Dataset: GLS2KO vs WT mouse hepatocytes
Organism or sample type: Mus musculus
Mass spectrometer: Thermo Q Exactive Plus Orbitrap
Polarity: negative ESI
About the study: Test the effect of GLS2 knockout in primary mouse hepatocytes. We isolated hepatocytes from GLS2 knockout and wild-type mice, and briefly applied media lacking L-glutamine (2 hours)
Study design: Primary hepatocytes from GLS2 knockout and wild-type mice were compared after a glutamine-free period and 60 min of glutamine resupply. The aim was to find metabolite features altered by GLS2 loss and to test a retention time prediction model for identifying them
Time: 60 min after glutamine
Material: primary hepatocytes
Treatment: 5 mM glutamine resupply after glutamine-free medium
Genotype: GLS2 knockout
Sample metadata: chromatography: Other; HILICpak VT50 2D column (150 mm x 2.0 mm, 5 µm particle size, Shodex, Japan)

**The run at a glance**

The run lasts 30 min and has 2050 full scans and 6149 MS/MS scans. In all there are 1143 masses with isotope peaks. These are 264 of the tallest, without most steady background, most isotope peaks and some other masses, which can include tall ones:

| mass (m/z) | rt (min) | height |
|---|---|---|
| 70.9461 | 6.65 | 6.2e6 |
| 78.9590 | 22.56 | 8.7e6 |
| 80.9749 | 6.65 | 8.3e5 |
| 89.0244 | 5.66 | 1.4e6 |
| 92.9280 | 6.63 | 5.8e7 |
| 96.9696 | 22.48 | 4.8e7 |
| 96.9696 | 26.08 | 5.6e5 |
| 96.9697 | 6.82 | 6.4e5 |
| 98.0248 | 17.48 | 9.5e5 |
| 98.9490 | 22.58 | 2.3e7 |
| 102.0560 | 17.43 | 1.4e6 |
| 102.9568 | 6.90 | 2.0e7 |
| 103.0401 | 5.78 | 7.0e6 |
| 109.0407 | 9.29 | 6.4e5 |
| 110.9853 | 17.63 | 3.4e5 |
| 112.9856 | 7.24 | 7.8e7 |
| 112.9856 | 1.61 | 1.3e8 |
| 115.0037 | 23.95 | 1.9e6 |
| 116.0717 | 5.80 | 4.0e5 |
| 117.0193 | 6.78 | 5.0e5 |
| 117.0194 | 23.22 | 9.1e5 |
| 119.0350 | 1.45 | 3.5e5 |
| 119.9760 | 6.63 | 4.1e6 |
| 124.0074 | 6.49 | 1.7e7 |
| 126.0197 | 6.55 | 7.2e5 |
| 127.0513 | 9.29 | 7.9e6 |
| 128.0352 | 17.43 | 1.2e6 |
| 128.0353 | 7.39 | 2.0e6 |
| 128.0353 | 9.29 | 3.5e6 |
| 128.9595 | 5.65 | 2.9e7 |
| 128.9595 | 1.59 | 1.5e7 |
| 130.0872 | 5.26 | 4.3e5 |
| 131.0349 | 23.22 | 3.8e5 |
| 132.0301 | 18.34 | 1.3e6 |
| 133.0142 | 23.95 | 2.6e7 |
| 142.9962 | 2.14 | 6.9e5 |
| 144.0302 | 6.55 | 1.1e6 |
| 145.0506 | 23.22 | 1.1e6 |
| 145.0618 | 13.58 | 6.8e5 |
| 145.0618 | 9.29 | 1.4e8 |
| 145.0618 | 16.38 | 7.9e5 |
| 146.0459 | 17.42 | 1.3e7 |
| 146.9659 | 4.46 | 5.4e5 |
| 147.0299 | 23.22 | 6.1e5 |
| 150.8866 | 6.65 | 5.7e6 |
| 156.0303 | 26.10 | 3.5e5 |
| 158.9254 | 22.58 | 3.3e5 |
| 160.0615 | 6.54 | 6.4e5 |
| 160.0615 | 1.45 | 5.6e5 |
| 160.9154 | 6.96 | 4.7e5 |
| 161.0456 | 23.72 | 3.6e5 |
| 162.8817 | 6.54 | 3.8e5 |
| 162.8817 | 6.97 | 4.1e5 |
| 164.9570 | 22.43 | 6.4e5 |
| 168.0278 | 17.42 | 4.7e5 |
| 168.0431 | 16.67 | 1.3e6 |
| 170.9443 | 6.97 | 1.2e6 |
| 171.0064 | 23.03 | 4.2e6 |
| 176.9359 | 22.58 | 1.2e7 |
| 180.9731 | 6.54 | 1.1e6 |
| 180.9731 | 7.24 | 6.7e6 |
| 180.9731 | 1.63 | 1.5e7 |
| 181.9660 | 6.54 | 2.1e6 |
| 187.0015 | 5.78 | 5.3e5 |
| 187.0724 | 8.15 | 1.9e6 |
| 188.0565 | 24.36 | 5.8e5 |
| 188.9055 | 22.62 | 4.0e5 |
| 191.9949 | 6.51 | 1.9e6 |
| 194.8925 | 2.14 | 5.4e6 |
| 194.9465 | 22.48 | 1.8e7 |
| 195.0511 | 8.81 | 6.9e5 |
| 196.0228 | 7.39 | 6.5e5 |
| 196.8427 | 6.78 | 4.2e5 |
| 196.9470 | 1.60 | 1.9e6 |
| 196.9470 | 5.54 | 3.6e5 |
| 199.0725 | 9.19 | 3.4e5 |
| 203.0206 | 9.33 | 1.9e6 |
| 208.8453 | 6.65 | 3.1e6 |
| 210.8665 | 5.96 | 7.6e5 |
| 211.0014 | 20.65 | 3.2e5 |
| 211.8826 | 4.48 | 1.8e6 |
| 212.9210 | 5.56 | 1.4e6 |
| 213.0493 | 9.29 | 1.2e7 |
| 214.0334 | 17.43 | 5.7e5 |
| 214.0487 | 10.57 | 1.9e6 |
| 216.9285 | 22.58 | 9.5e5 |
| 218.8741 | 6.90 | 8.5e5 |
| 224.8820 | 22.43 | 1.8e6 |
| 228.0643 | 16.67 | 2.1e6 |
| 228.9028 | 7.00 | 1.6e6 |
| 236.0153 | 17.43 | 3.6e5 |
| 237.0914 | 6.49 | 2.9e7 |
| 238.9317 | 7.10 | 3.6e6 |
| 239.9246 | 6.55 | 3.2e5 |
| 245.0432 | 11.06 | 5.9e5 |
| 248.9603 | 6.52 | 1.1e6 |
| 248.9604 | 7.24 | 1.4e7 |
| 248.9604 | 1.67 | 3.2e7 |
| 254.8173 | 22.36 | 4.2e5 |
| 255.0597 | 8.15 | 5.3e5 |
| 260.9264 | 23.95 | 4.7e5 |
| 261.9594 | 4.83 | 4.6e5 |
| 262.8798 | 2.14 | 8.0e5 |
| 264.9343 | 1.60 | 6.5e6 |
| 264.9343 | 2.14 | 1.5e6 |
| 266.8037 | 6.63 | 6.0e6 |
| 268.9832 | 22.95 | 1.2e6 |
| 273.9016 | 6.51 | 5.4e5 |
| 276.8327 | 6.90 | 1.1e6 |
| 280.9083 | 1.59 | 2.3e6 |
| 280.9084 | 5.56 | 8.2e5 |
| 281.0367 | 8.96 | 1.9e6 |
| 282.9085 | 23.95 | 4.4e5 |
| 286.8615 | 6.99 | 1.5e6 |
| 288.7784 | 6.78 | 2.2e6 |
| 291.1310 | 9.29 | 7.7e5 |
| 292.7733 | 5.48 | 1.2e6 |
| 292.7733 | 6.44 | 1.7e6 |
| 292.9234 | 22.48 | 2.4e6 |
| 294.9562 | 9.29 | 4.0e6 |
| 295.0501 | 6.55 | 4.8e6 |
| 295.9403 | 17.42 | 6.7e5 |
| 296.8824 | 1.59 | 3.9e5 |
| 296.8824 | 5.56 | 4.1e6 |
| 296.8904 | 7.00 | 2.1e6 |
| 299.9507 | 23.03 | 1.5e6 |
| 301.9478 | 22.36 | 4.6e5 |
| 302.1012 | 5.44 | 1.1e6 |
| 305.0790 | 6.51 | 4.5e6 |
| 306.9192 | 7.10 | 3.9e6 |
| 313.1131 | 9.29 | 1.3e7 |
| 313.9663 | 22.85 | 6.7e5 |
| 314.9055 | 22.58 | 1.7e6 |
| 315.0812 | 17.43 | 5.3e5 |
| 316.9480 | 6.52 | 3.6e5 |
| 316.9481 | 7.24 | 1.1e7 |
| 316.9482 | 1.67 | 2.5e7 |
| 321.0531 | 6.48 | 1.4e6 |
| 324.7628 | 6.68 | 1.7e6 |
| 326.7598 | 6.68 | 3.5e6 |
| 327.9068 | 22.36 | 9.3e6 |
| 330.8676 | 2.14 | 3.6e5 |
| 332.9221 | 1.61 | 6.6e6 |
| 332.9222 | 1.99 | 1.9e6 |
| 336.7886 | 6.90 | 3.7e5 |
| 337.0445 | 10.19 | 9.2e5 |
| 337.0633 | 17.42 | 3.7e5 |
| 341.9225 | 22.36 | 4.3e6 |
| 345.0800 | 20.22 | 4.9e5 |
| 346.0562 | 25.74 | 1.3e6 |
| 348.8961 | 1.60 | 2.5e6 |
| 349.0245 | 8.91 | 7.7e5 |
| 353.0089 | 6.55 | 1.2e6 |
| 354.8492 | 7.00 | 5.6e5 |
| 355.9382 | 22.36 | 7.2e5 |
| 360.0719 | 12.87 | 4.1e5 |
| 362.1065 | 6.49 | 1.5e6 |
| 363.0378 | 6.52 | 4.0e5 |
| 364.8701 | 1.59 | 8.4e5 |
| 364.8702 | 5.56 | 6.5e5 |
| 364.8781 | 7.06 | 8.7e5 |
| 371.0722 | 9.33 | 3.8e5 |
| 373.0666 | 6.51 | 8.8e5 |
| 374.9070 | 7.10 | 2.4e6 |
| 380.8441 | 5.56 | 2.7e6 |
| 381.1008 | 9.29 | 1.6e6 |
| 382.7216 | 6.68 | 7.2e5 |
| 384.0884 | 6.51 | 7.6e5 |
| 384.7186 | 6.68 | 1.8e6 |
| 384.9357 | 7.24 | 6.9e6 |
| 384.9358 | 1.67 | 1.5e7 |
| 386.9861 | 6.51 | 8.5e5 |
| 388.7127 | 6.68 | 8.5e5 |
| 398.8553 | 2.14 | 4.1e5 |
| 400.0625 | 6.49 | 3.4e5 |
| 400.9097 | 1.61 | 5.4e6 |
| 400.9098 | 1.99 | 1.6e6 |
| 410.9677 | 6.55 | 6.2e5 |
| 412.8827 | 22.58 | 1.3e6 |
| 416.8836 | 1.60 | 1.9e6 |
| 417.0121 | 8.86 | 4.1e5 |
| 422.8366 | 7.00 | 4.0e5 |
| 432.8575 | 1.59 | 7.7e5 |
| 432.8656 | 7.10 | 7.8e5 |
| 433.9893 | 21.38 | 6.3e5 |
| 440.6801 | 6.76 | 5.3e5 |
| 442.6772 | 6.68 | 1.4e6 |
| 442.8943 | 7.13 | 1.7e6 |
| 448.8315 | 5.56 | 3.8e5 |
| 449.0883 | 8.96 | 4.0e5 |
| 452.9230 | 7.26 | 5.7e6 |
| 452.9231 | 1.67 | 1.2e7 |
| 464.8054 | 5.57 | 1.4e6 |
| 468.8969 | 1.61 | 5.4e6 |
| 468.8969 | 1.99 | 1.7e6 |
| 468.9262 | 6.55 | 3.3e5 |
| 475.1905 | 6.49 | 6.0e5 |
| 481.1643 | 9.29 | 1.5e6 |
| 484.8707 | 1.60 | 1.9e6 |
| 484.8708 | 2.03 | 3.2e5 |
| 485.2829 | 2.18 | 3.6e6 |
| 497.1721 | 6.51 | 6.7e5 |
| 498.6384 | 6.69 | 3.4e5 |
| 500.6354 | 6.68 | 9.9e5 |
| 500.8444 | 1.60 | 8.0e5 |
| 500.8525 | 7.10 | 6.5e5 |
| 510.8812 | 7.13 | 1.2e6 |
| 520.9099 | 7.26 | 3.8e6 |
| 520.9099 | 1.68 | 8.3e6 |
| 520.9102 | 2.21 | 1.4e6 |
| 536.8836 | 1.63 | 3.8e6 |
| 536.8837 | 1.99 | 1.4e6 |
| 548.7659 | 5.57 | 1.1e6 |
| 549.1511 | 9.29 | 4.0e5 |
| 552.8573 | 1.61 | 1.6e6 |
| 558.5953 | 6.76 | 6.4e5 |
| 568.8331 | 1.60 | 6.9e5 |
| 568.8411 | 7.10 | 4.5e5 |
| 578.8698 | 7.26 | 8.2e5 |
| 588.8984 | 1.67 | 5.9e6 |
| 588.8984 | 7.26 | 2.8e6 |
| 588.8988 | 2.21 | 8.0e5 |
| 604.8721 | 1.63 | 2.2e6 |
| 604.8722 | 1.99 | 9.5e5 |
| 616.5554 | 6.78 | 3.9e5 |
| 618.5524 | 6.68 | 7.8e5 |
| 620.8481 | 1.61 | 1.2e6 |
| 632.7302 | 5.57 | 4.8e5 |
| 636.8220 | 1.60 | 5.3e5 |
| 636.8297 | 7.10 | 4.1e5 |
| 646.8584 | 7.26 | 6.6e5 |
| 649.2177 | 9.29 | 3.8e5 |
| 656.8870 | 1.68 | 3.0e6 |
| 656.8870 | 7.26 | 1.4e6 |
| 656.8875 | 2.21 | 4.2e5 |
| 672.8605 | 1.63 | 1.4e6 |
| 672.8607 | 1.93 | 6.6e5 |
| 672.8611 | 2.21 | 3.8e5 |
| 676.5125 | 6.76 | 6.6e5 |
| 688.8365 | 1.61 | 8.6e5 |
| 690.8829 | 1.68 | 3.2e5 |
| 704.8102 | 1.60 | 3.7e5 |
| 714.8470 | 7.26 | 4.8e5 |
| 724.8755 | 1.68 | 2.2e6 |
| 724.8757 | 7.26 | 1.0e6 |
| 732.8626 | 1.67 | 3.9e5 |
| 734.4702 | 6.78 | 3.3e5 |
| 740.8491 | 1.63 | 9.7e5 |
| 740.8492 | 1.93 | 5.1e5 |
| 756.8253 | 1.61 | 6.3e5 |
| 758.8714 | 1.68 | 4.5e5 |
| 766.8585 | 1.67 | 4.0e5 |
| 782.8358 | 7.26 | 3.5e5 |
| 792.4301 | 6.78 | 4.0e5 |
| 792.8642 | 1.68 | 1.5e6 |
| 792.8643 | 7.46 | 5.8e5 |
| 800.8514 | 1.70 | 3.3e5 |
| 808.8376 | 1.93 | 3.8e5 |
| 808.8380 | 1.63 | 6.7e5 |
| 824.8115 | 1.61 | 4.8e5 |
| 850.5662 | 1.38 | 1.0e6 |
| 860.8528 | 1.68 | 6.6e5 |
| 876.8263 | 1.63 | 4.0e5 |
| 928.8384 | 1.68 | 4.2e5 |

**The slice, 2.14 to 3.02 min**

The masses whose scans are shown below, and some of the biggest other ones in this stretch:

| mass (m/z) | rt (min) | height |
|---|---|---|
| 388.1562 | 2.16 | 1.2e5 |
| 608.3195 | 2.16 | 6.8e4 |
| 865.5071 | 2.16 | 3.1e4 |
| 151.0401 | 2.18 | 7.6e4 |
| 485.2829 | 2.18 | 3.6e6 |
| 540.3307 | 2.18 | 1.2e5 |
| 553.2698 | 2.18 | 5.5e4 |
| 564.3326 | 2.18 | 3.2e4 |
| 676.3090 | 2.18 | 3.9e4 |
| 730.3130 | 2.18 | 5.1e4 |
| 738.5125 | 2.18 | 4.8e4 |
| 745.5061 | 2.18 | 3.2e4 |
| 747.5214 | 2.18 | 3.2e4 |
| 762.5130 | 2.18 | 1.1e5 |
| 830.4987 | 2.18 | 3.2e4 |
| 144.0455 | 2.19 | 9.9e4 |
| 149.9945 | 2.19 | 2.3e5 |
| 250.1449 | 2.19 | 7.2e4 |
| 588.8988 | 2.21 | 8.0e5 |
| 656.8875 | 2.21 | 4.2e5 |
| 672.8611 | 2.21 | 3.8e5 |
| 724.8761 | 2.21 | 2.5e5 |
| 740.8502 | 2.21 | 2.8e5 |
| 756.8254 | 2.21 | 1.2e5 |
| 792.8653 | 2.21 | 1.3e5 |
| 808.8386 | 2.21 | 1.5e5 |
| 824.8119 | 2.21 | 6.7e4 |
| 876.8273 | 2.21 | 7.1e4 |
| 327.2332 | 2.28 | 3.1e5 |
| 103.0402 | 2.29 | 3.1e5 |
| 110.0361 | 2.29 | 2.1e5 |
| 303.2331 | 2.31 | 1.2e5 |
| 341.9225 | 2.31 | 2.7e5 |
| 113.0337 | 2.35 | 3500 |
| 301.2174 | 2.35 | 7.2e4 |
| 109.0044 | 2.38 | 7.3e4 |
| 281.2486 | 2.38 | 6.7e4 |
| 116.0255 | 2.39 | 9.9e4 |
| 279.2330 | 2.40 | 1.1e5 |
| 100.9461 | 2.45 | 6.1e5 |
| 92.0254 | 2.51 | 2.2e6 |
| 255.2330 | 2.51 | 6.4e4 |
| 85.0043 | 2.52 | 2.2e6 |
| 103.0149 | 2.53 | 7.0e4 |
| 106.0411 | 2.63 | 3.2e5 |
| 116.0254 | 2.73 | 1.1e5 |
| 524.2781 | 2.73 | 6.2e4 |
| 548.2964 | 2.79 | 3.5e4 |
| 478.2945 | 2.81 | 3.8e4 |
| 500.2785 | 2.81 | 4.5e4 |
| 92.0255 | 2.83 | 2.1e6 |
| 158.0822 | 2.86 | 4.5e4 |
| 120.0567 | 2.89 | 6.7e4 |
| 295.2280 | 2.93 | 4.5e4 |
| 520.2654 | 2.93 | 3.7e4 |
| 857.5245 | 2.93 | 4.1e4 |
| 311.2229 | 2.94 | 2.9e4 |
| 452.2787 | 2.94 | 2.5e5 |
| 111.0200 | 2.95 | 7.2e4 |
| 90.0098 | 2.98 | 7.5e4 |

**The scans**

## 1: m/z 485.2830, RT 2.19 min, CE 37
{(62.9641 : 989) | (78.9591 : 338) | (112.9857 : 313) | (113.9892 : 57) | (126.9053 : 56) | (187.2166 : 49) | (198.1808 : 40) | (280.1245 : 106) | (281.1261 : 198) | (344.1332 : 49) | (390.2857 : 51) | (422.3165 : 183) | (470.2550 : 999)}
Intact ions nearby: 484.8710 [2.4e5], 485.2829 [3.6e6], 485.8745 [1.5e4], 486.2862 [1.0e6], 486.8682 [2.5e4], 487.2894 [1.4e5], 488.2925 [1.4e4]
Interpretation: Best ion formula, uncertain: C29H42O4P-.

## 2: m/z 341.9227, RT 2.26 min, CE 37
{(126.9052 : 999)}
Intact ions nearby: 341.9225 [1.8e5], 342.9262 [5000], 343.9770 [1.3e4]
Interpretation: Likely inorganic or metal-containing ion.

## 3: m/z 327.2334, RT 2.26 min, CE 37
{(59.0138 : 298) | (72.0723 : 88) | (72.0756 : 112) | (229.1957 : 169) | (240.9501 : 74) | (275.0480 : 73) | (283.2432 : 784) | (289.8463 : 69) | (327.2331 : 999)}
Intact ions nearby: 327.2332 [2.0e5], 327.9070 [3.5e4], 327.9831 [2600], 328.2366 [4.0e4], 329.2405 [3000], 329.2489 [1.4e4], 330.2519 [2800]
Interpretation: Lipid FA 22:6 (C22H32O2, [M-H]-); chains and positions are not fixed.
Annotated peaks: m/z 59.0138 C2H3O2-; m/z 229.1957 C17H25- (C5H6O2 lost); m/z 283.2432 C21H31- (CO2 lost); m/z 327.2331 C22H31O2- (precursor)

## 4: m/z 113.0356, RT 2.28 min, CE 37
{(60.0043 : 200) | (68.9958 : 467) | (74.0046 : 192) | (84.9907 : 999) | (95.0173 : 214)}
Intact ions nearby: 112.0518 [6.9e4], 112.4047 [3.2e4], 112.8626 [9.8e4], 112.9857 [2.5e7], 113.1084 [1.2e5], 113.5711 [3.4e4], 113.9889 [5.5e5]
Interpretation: Best ion formula, uncertain: C4H5N2O2-. Much of the strong signal is not assigned to this ion. The spectrum may be mixed.

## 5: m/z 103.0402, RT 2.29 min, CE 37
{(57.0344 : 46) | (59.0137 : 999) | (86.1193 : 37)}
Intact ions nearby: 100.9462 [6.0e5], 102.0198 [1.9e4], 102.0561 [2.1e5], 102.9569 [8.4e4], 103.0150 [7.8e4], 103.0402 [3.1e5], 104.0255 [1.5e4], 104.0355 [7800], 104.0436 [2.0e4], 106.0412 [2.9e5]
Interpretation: The ion is C4H7O3-.
Annotated peaks: m/z 57.0344 C3H5O- (CH2O2 lost); m/z 59.0137 C2H3O2- (C2H4O lost)

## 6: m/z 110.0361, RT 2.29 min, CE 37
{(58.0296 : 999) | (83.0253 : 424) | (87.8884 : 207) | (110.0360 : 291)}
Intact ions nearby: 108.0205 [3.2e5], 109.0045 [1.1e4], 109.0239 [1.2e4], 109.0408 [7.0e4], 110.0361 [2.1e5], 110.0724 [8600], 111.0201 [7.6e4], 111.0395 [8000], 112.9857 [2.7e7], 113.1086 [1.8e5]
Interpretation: Likely formula C4H5N3O ([M-H]-, ion C4H4N3O-).

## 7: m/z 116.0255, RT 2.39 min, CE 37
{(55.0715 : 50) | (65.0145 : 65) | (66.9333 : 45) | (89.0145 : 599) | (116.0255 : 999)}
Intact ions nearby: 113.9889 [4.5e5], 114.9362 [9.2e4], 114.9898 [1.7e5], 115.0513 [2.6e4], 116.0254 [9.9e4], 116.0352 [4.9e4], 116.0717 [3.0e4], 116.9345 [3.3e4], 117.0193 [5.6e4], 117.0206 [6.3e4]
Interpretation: Likely formula C6H3N3 ([M-H]-, ion C6H2N3-).

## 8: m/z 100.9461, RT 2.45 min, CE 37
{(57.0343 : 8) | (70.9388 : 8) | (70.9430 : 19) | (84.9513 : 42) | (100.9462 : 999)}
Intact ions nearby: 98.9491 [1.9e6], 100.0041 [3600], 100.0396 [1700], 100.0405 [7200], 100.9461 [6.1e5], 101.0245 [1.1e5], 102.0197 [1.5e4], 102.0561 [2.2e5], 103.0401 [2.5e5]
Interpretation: Likely inorganic or metal-containing ion.

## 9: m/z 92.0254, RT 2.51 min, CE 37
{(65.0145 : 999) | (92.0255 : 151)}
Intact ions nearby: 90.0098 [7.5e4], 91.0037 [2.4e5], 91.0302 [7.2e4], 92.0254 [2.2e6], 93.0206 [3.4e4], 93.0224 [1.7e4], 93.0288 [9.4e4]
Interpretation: Likely formula C4H3N3 ([M-H]-, ion C4H2N3-). Class: Organonitrogen compounds.
Annotated peaks: m/z 65.0145 C3HN2- (HCN lost); m/z 92.0255 C4H2N3- (precursor)
Candidates for C4H3N3 [M-H]-, with the chance of each: 2-(aminomethylidene)propanedinitrile, N#CC(C#N)=CN: 29%; 2-aminobut-2-enedinitrile, N#CC=C(N)C#N: 5%; 1H-pyrazole-4-carbonitrile, N#Cc1cn[nH]c1: 4%; something else: 62%

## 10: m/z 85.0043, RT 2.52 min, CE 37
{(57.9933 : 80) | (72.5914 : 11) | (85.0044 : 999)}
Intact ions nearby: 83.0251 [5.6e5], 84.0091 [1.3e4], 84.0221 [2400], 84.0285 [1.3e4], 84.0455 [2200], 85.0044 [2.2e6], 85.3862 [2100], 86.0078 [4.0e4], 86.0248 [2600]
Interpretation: The ion is C2HN2O2-. Another ion of the same compound would help confirm this.
Annotated peaks: m/z 57.9933 CNO2- (HCN lost); m/z 85.0044 C2HN2O2- (precursor)

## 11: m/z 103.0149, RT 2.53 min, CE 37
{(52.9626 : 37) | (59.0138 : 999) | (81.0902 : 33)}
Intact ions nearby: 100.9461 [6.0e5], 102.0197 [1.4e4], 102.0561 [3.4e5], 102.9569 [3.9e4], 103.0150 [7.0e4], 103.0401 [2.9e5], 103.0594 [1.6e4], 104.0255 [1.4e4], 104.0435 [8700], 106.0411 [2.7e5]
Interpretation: Likely formula C2H4N2O3 ([M-H]-, ion C2H3N2O3-). The spectrum may be mixed.

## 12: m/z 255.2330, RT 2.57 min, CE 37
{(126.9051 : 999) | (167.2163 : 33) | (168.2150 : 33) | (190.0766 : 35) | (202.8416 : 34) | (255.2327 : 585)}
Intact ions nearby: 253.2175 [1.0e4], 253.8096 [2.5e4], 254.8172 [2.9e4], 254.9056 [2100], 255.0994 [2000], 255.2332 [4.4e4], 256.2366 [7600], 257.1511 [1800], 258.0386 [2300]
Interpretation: The ion is C16H31O2-. Much of the strong signal is not assigned to this ion.

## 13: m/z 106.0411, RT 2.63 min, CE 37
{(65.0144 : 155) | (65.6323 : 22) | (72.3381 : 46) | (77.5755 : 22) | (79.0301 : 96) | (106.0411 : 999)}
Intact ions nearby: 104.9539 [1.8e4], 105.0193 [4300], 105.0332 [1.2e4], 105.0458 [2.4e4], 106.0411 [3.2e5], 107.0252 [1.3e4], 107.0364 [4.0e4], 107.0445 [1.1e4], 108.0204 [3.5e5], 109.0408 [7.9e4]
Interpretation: Likely formula C5H5N3 ([M-H]-, ion C5H4N3-).
Annotated peaks: m/z 65.0144 C3HN2- (C2H3N lost); m/z 79.0301 C4H3N2- (HCN lost); m/z 106.0411 C5H4N3- (precursor)

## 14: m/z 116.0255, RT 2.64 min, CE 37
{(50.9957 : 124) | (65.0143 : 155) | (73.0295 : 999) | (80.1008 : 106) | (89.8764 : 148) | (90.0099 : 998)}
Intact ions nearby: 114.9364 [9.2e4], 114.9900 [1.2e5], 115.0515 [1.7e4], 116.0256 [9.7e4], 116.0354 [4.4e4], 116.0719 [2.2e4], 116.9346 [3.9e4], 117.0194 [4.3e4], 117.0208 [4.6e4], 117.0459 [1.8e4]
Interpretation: Best ion formula, uncertain: C6H2N3-. Much of the strong signal is not assigned to this ion.

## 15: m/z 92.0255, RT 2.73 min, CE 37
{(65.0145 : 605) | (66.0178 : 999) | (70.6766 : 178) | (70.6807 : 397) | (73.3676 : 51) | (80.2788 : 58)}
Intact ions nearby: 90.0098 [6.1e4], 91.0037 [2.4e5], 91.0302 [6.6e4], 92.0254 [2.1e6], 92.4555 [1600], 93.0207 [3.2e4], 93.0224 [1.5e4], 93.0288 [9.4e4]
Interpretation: Likely formula C4H3N3 ([M-H]-, ion C4H2N3-). Much of the strong signal is not assigned to this ion.

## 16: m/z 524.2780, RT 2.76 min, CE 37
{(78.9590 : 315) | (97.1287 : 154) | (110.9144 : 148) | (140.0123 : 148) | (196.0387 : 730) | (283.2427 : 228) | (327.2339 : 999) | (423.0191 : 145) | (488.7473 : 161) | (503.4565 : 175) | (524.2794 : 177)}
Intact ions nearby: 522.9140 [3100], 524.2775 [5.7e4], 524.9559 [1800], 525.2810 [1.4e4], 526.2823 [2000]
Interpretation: [M-H]- of LPE 22:6, C27H44NO7P (rule-based lipid annotation).
Annotated peaks: m/z 78.9590 O3P-; m/z 140.0123 C2H7NO4P-; m/z 196.0387 C5H11NO5P-; m/z 283.2427 C21H31-; m/z 327.2339 C22H31O2-; m/z 524.2794 C27H43NO7P- (precursor)

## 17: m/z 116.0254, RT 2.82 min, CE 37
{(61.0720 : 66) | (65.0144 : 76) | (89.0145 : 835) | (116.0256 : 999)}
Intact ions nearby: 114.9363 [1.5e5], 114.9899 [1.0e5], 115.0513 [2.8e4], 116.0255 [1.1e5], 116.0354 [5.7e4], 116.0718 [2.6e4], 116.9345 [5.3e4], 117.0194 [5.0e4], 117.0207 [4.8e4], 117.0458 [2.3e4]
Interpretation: Likely formula C6H3N3 ([M-H]-, ion C6H2N3-).

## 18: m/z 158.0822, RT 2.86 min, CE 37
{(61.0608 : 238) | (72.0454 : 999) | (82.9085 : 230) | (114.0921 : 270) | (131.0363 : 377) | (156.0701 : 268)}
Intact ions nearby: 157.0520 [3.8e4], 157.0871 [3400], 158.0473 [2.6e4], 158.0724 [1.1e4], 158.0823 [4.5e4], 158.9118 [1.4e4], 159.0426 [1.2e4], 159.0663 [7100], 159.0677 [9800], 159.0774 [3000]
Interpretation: Best ion formula, uncertain: C7H12NO3-.
Annotated peaks: m/z 72.0454 C3H6NO- (C4H6O2 lost); m/z 114.0921 C6H12NO- (CO2 lost)

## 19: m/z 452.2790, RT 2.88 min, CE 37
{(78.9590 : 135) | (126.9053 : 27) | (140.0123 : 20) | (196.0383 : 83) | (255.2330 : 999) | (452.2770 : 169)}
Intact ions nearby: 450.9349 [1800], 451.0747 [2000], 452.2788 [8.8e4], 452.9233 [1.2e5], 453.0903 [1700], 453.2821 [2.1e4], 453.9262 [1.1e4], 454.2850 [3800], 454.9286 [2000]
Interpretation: Lipid: LPE 16:0 (C21H44NO7P, [M-H]-). The spectrum gives chain length, not branching or attachment site.
Annotated peaks: m/z 78.9590 O3P-; m/z 196.0383 C5H11NO5P-; m/z 255.2330 C16H31O2-; m/z 452.2770 C21H43NO7P- (precursor)

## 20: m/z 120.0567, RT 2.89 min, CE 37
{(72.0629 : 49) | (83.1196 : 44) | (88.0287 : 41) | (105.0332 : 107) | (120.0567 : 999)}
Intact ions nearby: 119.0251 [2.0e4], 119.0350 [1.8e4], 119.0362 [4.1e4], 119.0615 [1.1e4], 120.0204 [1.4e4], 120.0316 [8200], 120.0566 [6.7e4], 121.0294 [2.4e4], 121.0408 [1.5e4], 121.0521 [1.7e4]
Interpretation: Likely formula C6H7N3 ([M-H]-, ion C6H6N3-).

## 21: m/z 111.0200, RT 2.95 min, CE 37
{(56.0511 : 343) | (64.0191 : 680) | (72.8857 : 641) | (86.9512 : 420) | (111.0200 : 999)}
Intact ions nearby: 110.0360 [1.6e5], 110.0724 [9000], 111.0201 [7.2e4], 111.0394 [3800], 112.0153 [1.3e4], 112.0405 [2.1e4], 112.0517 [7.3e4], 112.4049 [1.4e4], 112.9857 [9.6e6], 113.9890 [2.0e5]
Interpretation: The ion is C4H3N2O2-.

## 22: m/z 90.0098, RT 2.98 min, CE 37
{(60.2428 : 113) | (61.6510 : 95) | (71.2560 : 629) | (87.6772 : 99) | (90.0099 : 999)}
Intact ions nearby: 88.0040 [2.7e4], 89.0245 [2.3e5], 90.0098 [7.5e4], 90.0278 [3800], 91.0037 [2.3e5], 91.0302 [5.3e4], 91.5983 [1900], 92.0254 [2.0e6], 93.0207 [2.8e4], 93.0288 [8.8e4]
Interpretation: The ion is C4N3-. Another ion of the same compound would help confirm this.

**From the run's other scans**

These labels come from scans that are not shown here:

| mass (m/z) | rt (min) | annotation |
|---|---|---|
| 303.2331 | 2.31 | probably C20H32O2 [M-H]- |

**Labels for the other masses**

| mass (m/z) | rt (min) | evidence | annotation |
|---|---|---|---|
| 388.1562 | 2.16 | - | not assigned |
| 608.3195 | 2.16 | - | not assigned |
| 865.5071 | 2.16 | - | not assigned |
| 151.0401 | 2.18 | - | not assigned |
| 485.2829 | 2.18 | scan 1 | tentatively C29H42O4P- |
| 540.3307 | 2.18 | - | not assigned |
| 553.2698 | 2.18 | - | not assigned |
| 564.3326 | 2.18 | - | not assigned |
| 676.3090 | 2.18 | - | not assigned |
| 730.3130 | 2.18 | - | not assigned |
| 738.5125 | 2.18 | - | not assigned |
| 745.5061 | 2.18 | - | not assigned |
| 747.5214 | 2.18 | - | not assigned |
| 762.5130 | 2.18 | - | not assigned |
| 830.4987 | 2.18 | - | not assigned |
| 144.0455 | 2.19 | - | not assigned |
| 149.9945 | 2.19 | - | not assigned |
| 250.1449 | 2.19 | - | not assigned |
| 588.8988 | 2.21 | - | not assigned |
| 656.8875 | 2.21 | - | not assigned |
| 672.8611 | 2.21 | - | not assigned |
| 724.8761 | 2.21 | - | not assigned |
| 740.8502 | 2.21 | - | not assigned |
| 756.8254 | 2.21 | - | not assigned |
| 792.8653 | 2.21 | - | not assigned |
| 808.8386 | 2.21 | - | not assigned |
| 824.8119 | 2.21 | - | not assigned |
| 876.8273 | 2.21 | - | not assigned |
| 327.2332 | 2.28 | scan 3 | FA 22:6, C22H32O2 [M-H]- |
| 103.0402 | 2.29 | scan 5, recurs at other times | C4H7O3- (perhaps background, or a peak's tail) |
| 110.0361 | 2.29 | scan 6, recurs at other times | probably C4H5N3O [M-H]- (perhaps background, or a peak's tail) |
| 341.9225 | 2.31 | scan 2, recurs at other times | probably an inorganic or metal-containing ion (perhaps background, or a peak's tail) |
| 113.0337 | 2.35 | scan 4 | tentatively C4H5N2O2- (the spectrum may be mixed) |
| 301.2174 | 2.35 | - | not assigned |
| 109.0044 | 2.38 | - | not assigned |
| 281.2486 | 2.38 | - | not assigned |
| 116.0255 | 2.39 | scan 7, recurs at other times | probably C6H3N3 [M-H]- (perhaps background, or a peak's tail) |
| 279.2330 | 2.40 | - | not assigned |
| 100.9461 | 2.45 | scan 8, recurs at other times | probably an inorganic or metal-containing ion (perhaps background, or a peak's tail) |
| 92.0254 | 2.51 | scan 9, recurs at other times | probably C4H3N3 [M-H]- (perhaps background, or a peak's tail) |
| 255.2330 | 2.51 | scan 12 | probably C16H31O2- (the spectrum may be mixed) |
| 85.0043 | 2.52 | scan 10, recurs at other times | probably C2HN2O2- (perhaps background, or a peak's tail) |
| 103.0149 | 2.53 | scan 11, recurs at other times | probably C2H4N2O3 [M-H]- (the spectrum may be mixed) (perhaps background, or a peak's tail) |
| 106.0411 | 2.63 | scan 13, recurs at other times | probably C5H5N3 [M-H]- (perhaps background, or a peak's tail) |
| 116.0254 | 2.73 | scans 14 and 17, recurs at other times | probably C6H3N3 [M-H]- (perhaps background, or a peak's tail) |
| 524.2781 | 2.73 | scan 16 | LPE 22:6, C27H44NO7P [M-H]- |
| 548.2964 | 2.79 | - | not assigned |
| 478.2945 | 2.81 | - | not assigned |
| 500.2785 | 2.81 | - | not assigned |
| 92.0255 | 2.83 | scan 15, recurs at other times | probably C4H3N3 [M-H]- (the spectrum may be mixed) (perhaps background, or a peak's tail) |
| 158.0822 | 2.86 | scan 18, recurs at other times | tentatively C7H12NO3- (perhaps background, or a peak's tail) |
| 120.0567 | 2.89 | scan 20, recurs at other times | probably C6H7N3 [M-H]- (perhaps background, or a peak's tail) |
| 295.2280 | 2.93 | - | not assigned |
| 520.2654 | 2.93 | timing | probably [M-H+HCOONa]- of the molecule that gives 452.2787 (LPE 16:0) |
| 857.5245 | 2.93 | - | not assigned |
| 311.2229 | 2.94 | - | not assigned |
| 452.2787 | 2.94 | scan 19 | LPE 16:0, C21H44NO7P [M-H]- |
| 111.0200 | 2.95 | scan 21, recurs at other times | probably C4H3N2O2- (perhaps background, or a peak's tail) |
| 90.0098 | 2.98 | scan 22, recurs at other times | probably C4N3- (perhaps background, or a peak's tail) |

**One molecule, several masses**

- At 2.94 min, 2 masses probably come from one molecule, LPE 16:0 (C21H44NO7P): 452.2787 [M-H]- and 520.2654 [M-H+HCOONa]-.